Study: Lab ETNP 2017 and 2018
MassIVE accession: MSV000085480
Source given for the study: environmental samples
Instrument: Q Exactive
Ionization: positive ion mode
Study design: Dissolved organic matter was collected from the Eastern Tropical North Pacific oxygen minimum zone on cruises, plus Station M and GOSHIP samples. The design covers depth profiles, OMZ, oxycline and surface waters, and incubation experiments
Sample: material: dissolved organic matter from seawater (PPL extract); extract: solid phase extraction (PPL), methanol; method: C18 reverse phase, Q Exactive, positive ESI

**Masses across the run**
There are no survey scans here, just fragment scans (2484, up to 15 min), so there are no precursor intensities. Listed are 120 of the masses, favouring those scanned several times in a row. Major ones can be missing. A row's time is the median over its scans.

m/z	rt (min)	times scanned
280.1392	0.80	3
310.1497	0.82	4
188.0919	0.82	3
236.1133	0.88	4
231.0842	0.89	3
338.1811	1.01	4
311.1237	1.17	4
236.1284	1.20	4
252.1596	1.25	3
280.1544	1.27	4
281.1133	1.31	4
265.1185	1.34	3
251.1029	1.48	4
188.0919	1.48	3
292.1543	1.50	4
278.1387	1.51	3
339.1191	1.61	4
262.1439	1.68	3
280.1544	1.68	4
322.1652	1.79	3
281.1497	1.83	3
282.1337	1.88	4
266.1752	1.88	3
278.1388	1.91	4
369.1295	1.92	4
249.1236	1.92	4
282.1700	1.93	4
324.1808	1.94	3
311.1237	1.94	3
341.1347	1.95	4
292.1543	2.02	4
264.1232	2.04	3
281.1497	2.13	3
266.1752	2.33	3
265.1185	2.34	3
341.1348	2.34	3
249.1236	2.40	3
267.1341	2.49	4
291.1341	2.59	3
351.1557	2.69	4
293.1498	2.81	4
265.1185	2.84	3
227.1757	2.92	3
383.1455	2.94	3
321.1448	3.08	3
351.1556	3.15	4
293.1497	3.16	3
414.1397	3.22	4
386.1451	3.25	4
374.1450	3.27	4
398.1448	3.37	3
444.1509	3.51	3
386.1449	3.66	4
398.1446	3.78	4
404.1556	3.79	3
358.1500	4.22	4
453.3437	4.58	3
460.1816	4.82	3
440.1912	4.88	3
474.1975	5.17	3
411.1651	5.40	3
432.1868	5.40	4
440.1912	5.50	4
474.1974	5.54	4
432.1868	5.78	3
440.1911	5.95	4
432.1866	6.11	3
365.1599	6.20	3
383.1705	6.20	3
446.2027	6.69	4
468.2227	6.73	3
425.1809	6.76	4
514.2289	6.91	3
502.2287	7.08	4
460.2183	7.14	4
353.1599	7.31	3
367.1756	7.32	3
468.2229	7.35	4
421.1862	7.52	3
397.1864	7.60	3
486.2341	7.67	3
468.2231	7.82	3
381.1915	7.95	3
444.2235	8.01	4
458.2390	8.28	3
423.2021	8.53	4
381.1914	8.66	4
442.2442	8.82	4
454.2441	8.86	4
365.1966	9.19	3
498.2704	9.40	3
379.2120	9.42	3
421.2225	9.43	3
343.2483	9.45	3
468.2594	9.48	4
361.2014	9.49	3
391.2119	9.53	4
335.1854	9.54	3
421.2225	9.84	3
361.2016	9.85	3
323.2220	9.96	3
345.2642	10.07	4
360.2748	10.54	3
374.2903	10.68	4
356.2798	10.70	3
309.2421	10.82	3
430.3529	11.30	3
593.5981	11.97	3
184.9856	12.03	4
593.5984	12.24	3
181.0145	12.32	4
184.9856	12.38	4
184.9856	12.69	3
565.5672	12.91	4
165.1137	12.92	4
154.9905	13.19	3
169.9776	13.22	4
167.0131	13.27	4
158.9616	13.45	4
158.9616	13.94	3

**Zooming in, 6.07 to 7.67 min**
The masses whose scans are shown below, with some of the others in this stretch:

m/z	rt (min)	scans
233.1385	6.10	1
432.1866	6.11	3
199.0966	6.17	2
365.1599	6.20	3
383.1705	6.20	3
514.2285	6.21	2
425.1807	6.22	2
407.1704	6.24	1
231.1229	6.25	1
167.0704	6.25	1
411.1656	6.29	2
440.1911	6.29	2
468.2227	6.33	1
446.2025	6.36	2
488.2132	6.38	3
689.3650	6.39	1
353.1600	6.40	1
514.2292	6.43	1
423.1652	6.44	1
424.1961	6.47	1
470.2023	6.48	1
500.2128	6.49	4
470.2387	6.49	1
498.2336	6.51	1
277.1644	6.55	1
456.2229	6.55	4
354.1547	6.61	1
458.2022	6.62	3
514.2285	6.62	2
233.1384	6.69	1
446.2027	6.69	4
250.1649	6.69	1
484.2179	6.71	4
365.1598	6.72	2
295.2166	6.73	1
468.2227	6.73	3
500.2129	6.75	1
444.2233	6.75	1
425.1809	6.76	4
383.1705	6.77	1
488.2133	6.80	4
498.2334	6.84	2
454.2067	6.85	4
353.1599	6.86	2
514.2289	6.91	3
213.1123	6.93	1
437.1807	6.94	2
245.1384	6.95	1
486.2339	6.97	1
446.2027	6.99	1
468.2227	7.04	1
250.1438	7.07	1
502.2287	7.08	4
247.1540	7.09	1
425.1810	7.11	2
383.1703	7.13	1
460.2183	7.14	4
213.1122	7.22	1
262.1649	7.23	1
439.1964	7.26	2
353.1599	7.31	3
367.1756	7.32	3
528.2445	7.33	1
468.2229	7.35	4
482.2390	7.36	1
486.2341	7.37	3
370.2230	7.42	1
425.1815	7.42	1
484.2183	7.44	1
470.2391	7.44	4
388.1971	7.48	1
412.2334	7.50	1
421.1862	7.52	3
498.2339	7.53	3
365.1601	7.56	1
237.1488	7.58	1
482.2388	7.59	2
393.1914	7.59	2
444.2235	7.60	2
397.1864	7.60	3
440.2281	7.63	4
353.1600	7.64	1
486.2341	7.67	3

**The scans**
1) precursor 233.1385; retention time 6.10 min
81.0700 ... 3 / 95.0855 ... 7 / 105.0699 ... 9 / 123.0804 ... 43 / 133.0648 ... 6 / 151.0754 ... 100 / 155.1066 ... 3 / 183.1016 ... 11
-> Ion C11H21O5+, likely [M+H]+ of C11H20O5; structure open. Confidence 0.98.
Peak assignments: 95.0855 = C7H11+; 105.0699 = C8H9+; 123.0804 = C8H11O+; 133.0648 = C9H9O+; 151.0754 = C9H11O2+; 183.1016 = C10H15O3+

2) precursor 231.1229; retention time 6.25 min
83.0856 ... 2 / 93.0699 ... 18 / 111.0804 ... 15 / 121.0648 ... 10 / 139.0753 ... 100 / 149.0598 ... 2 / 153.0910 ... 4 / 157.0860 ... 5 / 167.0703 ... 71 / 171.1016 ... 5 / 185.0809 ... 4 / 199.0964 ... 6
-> Ion C11H19O5+, likely [M+H]+ of C11H18O5; structure open. Confidence 0.99.
Candidates for C11H18O5 [M+H]+, with the chance of each: dimethyl 4-oxononanedioate, COC(=O)CCCCC(=O)CCC(=O)OC: 0.18; not listed: 0.82
Peak assignments: 93.0699 = C7H9+; 111.0804 = C7H11O+; 121.0648 = C8H9O+; 139.0753 = C8H11O2+ loss of C3H8O3; 157.0860 = C8H13O3+ loss of C3H6O2; 167.0703 = C9H11O3+; 171.1016 = C9H15O3+ loss of C2H4O2; 185.0809 = C9H13O4+ loss of C2H6O; 199.0964 = C10H15O4+ loss of CH4O

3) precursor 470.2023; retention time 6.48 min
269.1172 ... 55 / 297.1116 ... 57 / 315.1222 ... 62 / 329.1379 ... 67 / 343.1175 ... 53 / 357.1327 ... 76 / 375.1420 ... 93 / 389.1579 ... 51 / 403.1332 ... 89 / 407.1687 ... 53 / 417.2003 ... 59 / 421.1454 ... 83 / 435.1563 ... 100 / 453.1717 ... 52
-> The ion is C22H32NO10+. Confidence 1.00.
Peak assignments: 329.1379 = C19H21O5+; 343.1175 = C19H19O6+; 357.1327 = C20H21O6+; 375.1420 = C20H23O7+; 389.1579 = C21H25O7+; 407.1687 = C21H27O8+ loss of CH5NO2; 417.2003 = C19H31NO9+•

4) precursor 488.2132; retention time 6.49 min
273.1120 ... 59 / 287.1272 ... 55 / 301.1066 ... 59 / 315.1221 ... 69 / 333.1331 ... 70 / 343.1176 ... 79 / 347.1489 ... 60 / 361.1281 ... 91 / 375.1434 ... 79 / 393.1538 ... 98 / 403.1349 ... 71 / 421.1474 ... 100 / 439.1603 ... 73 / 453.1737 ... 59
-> Tentative composition C22H34NO11+. Confidence 0.78.
Peak assignments: 343.1176 = C19H19O6+; 347.1489 = C19H23O6+; 361.1281 = C19H21O7+; 375.1434 = C20H23O7+; 393.1538 = C20H25O8+; 421.1474 = C21H25O9+; 439.1603 = C21H27O10+; 453.1737 = C22H29O10+ loss of H2O + NH3

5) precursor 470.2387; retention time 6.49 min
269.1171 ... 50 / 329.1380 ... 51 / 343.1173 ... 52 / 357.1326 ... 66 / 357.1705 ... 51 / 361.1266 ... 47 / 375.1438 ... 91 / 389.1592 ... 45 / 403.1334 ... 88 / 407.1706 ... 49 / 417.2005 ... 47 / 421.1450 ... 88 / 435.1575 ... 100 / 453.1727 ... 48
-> The ion is C23H36NO9+. Some main peaks are unassigned, so the spectrum may be mixed.

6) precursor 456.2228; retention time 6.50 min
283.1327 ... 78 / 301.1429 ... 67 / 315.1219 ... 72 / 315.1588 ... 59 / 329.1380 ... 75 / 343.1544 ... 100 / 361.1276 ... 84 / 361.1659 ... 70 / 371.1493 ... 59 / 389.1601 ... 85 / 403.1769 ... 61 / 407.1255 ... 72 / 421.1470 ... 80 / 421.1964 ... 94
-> The ion is C22H34NO9+.

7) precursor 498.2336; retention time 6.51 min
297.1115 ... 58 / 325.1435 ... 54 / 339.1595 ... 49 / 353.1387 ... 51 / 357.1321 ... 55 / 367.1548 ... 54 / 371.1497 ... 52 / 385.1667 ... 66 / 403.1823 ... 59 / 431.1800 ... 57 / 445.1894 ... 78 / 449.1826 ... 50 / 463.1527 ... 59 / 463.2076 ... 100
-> The ion is C24H36NO10+. This scan alone may not settle the call.

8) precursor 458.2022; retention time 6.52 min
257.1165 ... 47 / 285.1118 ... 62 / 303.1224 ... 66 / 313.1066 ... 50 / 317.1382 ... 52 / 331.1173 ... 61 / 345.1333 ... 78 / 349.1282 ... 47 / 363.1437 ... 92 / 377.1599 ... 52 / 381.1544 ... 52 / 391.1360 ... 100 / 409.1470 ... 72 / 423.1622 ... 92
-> Ion C21H32NO10+, likely [M+NH4]+ of C21H28O10; structure open. Confidence 0.96.
Peak assignments: 313.1066 = C18H17O5+; 317.1382 = C18H21O5+; 331.1173 = C18H19O6+; 345.1333 = C19H21O6+; 349.1282 = C18H21O7+; 363.1437 = C19H23O7+; 377.1599 = C20H25O7+; 381.1544 = C19H25O8+ loss of C2H7NO2

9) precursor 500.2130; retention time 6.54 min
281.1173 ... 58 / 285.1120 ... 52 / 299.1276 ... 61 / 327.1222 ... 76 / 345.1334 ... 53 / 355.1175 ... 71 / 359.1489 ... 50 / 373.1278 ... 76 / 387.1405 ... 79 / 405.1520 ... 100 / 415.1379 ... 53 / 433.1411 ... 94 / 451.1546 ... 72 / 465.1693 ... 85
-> The ion is C23H34NO11+. Confidence 1.00.
Peak assignments: 355.1175 = C20H19O6+; 359.1489 = C20H23O6+; 373.1278 = C20H21O7+; 415.1379 = C22H23O8+

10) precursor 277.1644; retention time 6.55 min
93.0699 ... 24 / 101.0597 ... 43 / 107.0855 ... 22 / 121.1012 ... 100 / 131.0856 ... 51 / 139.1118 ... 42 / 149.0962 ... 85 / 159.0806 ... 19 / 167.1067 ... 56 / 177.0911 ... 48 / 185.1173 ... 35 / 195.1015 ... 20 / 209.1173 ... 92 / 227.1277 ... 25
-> Ion C13H25O6+, likely [M+H]+ of C13H24O6; structure open. Confidence 0.96.
Peak assignments: 93.0699 = C7H9+; 101.0597 = C5H9O2+; 107.0855 = C8H11+; 121.1012 = C9H13+; 131.0856 = C10H11+; 139.1118 = C9H15O+; 149.0962 = C10H13O+; 159.0806 = C11H11O+; 167.1067 = C10H15O2+; 177.0911 = C11H13O2+; 185.1173 = C10H17O3+ loss of C3H8O3; 195.1015 = C11H15O3+; 209.1173 = C12H17O3+; 227.1277 = C12H19O4+

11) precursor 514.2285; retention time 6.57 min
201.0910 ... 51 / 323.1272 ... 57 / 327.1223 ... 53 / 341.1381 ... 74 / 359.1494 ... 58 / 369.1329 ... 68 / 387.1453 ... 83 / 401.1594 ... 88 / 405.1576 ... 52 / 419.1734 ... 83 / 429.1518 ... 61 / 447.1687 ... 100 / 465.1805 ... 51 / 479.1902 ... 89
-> Tentative composition C24H36NO11+. This scan alone may not settle the call.

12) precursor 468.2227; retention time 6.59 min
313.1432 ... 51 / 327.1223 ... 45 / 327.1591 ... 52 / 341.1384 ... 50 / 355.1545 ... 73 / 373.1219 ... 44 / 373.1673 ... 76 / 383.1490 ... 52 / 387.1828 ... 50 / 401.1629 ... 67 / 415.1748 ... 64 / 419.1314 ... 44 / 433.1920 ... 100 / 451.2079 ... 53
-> Ion C23H34NO9+, likely [M+NH4]+ of C23H30O9; structure open.

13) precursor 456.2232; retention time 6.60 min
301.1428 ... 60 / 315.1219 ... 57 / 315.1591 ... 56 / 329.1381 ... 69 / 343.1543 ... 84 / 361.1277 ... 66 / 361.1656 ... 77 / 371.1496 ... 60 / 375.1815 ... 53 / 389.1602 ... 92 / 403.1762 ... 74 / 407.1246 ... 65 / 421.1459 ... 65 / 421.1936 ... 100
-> Ion C22H34NO9+, likely [M+NH4]+ of C22H30O9; structure open. Some main peaks are unassigned, so the spectrum may be mixed.

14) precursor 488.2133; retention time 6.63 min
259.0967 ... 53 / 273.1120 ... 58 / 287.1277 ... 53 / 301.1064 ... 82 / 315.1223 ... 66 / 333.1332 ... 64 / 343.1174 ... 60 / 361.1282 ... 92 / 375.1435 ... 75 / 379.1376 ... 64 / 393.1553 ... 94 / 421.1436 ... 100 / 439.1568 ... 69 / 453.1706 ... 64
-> Tentative composition C22H34NO11+. Confidence 0.78.
Peak assignments: 259.0967 = C15H15O4+; 343.1174 = C19H19O6+; 361.1282 = C19H21O7+; 375.1435 = C20H23O7+; 379.1376 = C19H23O8+; 393.1553 = C20H25O8+

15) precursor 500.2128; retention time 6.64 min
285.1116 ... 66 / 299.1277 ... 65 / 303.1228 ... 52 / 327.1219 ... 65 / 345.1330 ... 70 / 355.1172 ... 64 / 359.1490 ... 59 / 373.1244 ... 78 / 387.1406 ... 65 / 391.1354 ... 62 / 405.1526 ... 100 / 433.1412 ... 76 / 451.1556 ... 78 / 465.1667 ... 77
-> Tentative composition C23H34NO11+. This scan alone may not settle the call.

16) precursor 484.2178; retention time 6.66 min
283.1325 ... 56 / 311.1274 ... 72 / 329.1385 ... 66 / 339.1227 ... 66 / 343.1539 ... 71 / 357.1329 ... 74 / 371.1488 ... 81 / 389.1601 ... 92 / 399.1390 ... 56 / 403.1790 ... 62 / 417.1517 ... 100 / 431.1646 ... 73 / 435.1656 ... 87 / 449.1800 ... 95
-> Ion C23H34NO10+, likely [M+NH4]+ of C23H30O10; structure open. Confidence 0.94.
Peak assignments: 339.1227 = C20H19O5+; 343.1539 = C20H23O5+; 357.1329 = C20H21O6+; 371.1488 = C21H23O6+; 389.1601 = C21H25O7+; 435.1656 = C22H27O9+; 449.1800 = C23H29O9+ loss of H2O + NH3

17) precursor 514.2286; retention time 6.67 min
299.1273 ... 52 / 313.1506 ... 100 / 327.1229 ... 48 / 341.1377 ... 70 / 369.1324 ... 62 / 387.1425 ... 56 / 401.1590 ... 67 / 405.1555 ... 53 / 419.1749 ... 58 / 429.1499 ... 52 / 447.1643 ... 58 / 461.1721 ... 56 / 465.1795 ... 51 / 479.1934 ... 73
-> Tentative composition C24H36NO11+. Confidence 0.75.
Peak assignments: 313.1506 = C12H25O9+; 369.1324 = C21H21O6+; 387.1425 = C21H23O7+; 401.1590 = C22H25O7+; 405.1555 = C21H25O8+; 447.1643 = C23H27O9+; 479.1934 = C24H31O10+ loss of H2O + NH3

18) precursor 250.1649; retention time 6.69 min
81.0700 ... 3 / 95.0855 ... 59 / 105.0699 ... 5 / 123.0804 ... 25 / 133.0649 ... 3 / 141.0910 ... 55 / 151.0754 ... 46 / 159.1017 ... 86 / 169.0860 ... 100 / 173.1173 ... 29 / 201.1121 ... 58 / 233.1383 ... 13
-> The ion is C11H24NO5+. Confidence 1.00.
Peak assignments: 95.0855 = C7H11+; 105.0699 = C8H9+; 123.0804 = C8H11O+; 141.0910 = C8H13O2+; 151.0754 = C9H11O2+; 159.1017 = C8H15O3+ loss of C3H9NO2; 169.0860 = C9H13O3+; 173.1173 = C9H17O3+ loss of C2H7NO2; 201.1121 = C10H17O4+; 233.1383 = C11H21O5+ loss of NH3

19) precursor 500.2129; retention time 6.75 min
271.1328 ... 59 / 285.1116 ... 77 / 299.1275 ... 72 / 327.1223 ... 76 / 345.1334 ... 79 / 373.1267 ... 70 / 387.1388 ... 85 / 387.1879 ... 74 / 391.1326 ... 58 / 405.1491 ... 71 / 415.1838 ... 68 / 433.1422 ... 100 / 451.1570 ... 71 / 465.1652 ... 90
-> The ion is C23H34NO11+. This scan alone may not settle the call.

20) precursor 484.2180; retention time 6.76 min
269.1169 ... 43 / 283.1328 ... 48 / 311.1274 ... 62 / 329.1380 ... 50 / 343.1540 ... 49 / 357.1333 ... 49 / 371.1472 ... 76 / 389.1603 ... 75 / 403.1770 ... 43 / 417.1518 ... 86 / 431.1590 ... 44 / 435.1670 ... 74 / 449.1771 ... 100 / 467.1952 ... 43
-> Ion C23H34NO10+, likely [M+NH4]+ of C23H30O10; structure open. Confidence 0.94.
Peak assignments: 343.1540 = C20H23O5+; 357.1333 = C20H21O6+; 371.1472 = C21H23O6+; 389.1603 = C21H25O7+; 403.1770 = C22H27O7+; 435.1670 = C22H27O9+

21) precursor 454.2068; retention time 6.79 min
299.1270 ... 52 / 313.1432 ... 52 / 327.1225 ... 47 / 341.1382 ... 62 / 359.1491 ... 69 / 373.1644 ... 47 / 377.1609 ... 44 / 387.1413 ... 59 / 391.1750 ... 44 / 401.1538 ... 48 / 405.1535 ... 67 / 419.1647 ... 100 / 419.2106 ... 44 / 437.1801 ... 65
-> The ion is C22H32NO9+. Confidence 1.00.
Peak assignments: 313.1432 = C19H21O4+; 327.1225 = C19H19O5+; 341.1382 = C20H21O5+; 359.1491 = C20H23O6+; 373.1644 = C21H25O6+; 377.1609 = C20H25O7+ loss of C2H7NO2; 391.1750 = C21H27O7+ loss of CH5NO2; 405.1535 = C21H25O8+; 437.1801 = C22H29O9+ loss of NH3

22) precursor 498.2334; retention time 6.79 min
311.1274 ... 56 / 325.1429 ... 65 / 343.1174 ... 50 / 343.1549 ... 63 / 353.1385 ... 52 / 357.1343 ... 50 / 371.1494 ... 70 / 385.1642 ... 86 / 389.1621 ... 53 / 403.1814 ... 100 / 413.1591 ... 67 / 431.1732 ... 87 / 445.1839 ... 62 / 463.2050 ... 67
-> Tentative composition C24H36NO10+.

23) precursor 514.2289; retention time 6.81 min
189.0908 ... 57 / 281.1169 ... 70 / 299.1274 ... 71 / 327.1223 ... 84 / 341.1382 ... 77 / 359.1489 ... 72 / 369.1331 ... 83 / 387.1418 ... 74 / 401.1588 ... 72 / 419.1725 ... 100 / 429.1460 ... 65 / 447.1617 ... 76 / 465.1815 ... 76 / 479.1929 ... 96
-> The ion is C24H36NO11+. This scan alone may not settle the call.

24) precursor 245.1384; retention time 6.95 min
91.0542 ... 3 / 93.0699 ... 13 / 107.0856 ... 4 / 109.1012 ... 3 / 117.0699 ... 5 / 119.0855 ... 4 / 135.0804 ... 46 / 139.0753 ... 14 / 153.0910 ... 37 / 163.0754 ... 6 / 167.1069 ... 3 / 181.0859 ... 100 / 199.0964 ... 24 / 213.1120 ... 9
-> Ion C12H21O5+, likely [M+H]+ of C12H20O5; structure open. Confidence 0.98.
Peak assignments: 93.0699 = C7H9+; 107.0856 = C8H11+; 117.0699 = C9H9+; 119.0855 = C9H11+; 135.0804 = C9H11O+; 139.0753 = C8H11O2+; 153.0910 = C9H13O2+ loss of C3H8O3; 163.0754 = C10H11O2+; 181.0859 = C10H13O3+; 199.0964 = C10H15O4+ loss of C2H6O; 213.1120 = C11H17O4+ loss of CH4O

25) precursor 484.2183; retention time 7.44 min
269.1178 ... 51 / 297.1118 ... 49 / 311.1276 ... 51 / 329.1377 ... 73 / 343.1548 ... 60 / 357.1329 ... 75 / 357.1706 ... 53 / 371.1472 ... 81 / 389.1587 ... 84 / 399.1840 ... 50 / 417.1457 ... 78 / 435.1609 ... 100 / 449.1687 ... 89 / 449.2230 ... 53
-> The ion is C23H34NO10+. This scan alone may not settle the call.

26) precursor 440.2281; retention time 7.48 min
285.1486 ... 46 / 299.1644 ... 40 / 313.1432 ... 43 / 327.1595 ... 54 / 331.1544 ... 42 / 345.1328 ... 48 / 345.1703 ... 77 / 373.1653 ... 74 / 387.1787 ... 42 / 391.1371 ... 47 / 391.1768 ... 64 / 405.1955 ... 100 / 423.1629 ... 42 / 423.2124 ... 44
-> Ion C22H34NO8+, likely [M+NH4]+ of C22H30O8; structure open. Confidence 0.98.
Peak assignments: 299.1644 = C19H23O3+; 313.1432 = C19H21O4+; 327.1595 = C20H23O4+; 331.1544 = C19H23O5+; 345.1328 = C19H21O6+; 345.1703 = C20H25O5+; 373.1653 = C21H25O6+; 387.1787 = C22H27O6+ loss of 2 H2O + NH3; 391.1768 = C21H27O7+

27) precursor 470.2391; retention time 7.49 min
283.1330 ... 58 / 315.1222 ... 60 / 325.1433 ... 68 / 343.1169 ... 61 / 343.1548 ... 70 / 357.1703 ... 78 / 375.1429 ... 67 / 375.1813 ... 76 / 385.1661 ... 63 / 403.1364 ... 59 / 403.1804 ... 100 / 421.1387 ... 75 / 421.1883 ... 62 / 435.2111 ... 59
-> The ion is C23H36NO9+.

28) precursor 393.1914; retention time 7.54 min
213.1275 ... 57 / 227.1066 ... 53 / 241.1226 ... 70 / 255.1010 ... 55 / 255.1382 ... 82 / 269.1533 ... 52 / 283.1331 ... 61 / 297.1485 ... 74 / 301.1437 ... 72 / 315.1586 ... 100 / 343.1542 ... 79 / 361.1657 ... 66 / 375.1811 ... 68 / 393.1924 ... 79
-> Ion C21H29O7+, likely [M+H]+ of C21H28O7; structure open. Confidence 0.88.
Peak assignments: 213.1275 = C15H17O+; 227.1066 = C15H15O2+; 241.1226 = C16H17O2+; 255.1382 = C17H19O2+; 269.1533 = C18H21O2+; 283.1331 = C18H19O3+; 297.1485 = C19H21O3+; 301.1437 = C18H21O4+ loss of C3H8O3; 315.1586 = C19H23O4+ loss of C2H6O3; 343.1542 = C20H23O5+; 361.1657 = C20H25O6+ loss of CH4O; 375.1811 = C21H27O6+ loss of H2O; 393.1924 = C21H29O7+ (precursor)

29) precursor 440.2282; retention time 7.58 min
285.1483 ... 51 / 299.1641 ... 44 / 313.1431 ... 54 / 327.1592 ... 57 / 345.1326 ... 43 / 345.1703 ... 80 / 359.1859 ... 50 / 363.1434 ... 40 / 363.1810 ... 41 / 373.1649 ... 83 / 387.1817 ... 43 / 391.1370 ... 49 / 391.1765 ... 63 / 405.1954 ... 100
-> Ion C22H34NO8+, likely [M+NH4]+ of C22H30O8; structure open. Confidence 0.99.
Peak assignments: 299.1641 = C19H23O3+; 313.1431 = C19H21O4+; 327.1592 = C20H23O4+; 345.1326 = C19H21O6+; 345.1703 = C20H25O5+; 359.1859 = C21H27O5+; 363.1434 = C19H23O7+; 363.1810 = C20H27O6+ loss of C2H7NO2; 373.1649 = C21H25O6+; 387.1817 = C22H27O6+ loss of 2 H2O + NH3; 391.1765 = C21H27O7+

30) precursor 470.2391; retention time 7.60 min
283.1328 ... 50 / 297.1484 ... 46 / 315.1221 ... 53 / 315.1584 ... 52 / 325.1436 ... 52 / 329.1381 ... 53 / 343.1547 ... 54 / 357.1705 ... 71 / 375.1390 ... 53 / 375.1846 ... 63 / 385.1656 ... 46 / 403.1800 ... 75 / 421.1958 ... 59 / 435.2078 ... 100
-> Ion C23H36NO9+, likely [M+NH4]+ of C23H32O9; structure open.

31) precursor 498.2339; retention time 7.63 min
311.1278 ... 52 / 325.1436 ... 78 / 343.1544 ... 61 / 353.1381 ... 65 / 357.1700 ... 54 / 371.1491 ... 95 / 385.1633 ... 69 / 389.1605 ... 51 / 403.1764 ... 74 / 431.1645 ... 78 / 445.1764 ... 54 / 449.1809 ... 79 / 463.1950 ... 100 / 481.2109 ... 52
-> Tentative composition C24H36NO10+. Confidence 0.89.
Peak assignments: 353.1381 = C21H21O5+; 357.1700 = C21H25O5+; 371.1491 = C21H23O6+; 385.1633 = C22H25O6+; 389.1605 = C21H25O7+; 403.1764 = C22H27O7+; 449.1809 = C23H29O9+; 463.1950 = C24H31O9+ loss of H2O + NH3

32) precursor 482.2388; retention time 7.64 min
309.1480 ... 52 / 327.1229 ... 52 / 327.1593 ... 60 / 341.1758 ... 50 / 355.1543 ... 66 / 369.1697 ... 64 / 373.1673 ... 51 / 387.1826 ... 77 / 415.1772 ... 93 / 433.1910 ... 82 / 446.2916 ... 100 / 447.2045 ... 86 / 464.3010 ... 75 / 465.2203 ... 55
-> The ion is C24H36NO9+. This scan alone may not settle the call. Confidence 0.98.
Peak assignments: 341.1758 = C21H25O4+; 355.1543 = C21H23O5+; 369.1697 = C22H25O5+; 415.1772 = C23H27O7+

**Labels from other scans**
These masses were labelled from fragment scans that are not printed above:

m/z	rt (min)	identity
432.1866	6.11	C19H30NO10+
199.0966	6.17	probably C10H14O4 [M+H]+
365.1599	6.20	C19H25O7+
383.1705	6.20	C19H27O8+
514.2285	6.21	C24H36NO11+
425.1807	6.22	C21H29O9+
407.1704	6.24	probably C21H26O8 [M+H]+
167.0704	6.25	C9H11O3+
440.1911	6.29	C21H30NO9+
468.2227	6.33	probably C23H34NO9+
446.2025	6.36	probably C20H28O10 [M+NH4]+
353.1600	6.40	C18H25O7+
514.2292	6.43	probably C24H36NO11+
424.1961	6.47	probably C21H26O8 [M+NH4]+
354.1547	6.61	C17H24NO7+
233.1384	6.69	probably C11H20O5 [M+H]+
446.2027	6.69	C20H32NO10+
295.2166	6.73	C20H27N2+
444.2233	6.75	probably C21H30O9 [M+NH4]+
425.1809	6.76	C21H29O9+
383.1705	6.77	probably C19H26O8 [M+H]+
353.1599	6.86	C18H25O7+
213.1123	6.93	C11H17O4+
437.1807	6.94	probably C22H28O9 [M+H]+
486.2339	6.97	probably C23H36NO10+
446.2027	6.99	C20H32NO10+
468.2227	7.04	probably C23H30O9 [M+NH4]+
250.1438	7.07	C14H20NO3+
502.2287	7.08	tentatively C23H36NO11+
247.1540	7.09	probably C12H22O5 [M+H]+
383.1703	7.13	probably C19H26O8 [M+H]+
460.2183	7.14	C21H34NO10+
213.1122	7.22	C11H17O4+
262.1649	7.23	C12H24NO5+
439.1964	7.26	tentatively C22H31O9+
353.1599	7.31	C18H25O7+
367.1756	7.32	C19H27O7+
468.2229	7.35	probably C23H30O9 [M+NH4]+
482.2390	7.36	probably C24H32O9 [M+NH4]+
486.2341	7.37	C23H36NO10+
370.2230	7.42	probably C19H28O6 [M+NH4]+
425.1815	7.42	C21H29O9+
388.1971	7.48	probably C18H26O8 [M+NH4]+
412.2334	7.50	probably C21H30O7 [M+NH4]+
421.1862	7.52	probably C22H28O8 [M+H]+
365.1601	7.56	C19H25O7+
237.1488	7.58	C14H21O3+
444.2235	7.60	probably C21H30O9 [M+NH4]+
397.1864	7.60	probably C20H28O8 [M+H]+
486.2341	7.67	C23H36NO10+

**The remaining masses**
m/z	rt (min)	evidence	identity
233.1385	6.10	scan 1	probably C11H20O5 [M+H]+
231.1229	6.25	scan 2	probably C11H18O5 [M+H]+
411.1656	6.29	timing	probably [M+H-H2O]+ of the molecule that gives 446.2025 (C20H28O10)
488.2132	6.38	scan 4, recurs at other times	tentatively C22H34NO11+ (perhaps background, or a peak's tail)
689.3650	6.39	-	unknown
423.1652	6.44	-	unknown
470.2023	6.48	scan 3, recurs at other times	C22H32NO10+ (perhaps background, or a peak's tail)
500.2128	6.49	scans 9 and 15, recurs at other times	C23H34NO11+ (perhaps background, or a peak's tail)
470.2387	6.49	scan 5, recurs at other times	probably C23H36NO9+ (the spectrum may be mixed) (perhaps background, or a peak's tail)
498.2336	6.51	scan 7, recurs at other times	probably C24H36NO10+ (perhaps background, or a peak's tail)
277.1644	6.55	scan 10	probably C13H24O6 [M+H]+
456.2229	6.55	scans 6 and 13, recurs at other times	probably C22H30O9 [M+NH4]+ (the spectrum may be mixed) (perhaps background, or a peak's tail)
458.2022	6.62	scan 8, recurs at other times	probably C21H28O10 [M+NH4]+ (perhaps background, or a peak's tail)
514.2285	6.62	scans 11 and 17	tentatively C24H36NO11+
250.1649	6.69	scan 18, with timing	probably [M+NH4]+ of the molecule that gives 233.1384 (C11H20O5)
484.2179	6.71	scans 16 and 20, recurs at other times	probably C23H30O10 [M+NH4]+ (perhaps background, or a peak's tail)
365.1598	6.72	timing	probably [M+H-H2O]+ of the molecule that gives 383.1705 (C19H26O8)
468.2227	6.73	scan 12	probably C23H30O9 [M+NH4]+
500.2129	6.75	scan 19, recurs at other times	probably C23H34NO11+ (perhaps background, or a peak's tail)
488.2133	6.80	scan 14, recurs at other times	tentatively C22H34NO11+ (perhaps background, or a peak's tail)
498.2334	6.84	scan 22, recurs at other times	tentatively C24H36NO10+ (perhaps background, or a peak's tail)
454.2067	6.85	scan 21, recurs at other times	C22H32NO9+ (perhaps background, or a peak's tail)
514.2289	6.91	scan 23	probably C24H36NO11+
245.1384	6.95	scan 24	probably C12H20O5 [M+H]+
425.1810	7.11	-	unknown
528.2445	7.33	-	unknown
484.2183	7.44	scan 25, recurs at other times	probably C23H34NO10+ (perhaps background, or a peak's tail)
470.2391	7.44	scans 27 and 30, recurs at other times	probably C23H32O9 [M+NH4]+ (perhaps background, or a peak's tail)
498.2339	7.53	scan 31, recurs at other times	tentatively C24H36NO10+ (perhaps background, or a peak's tail)
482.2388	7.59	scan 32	probably C24H36NO9+
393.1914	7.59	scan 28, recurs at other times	probably C21H28O7 [M+H]+ (perhaps background, or a peak's tail)
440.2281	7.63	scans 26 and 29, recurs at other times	probably C22H30O8 [M+NH4]+ (perhaps background, or a peak's tail)
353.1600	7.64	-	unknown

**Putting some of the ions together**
- At 6.36 min, 2 masses probably come from one molecule, C20H28O10: 446.2025 [M+NH4]+ and 411.1656 [M+H-H2O]+.
- At 6.69 min, 2 masses probably come from one molecule, C11H20O5: 233.1384 [M+H]+ and 250.1649 [M+NH4]+.
- At 6.77 min, 2 masses probably come from one molecule, C19H26O8: 383.1705 [M+H]+ and 365.1598 [M+H-H2O]+.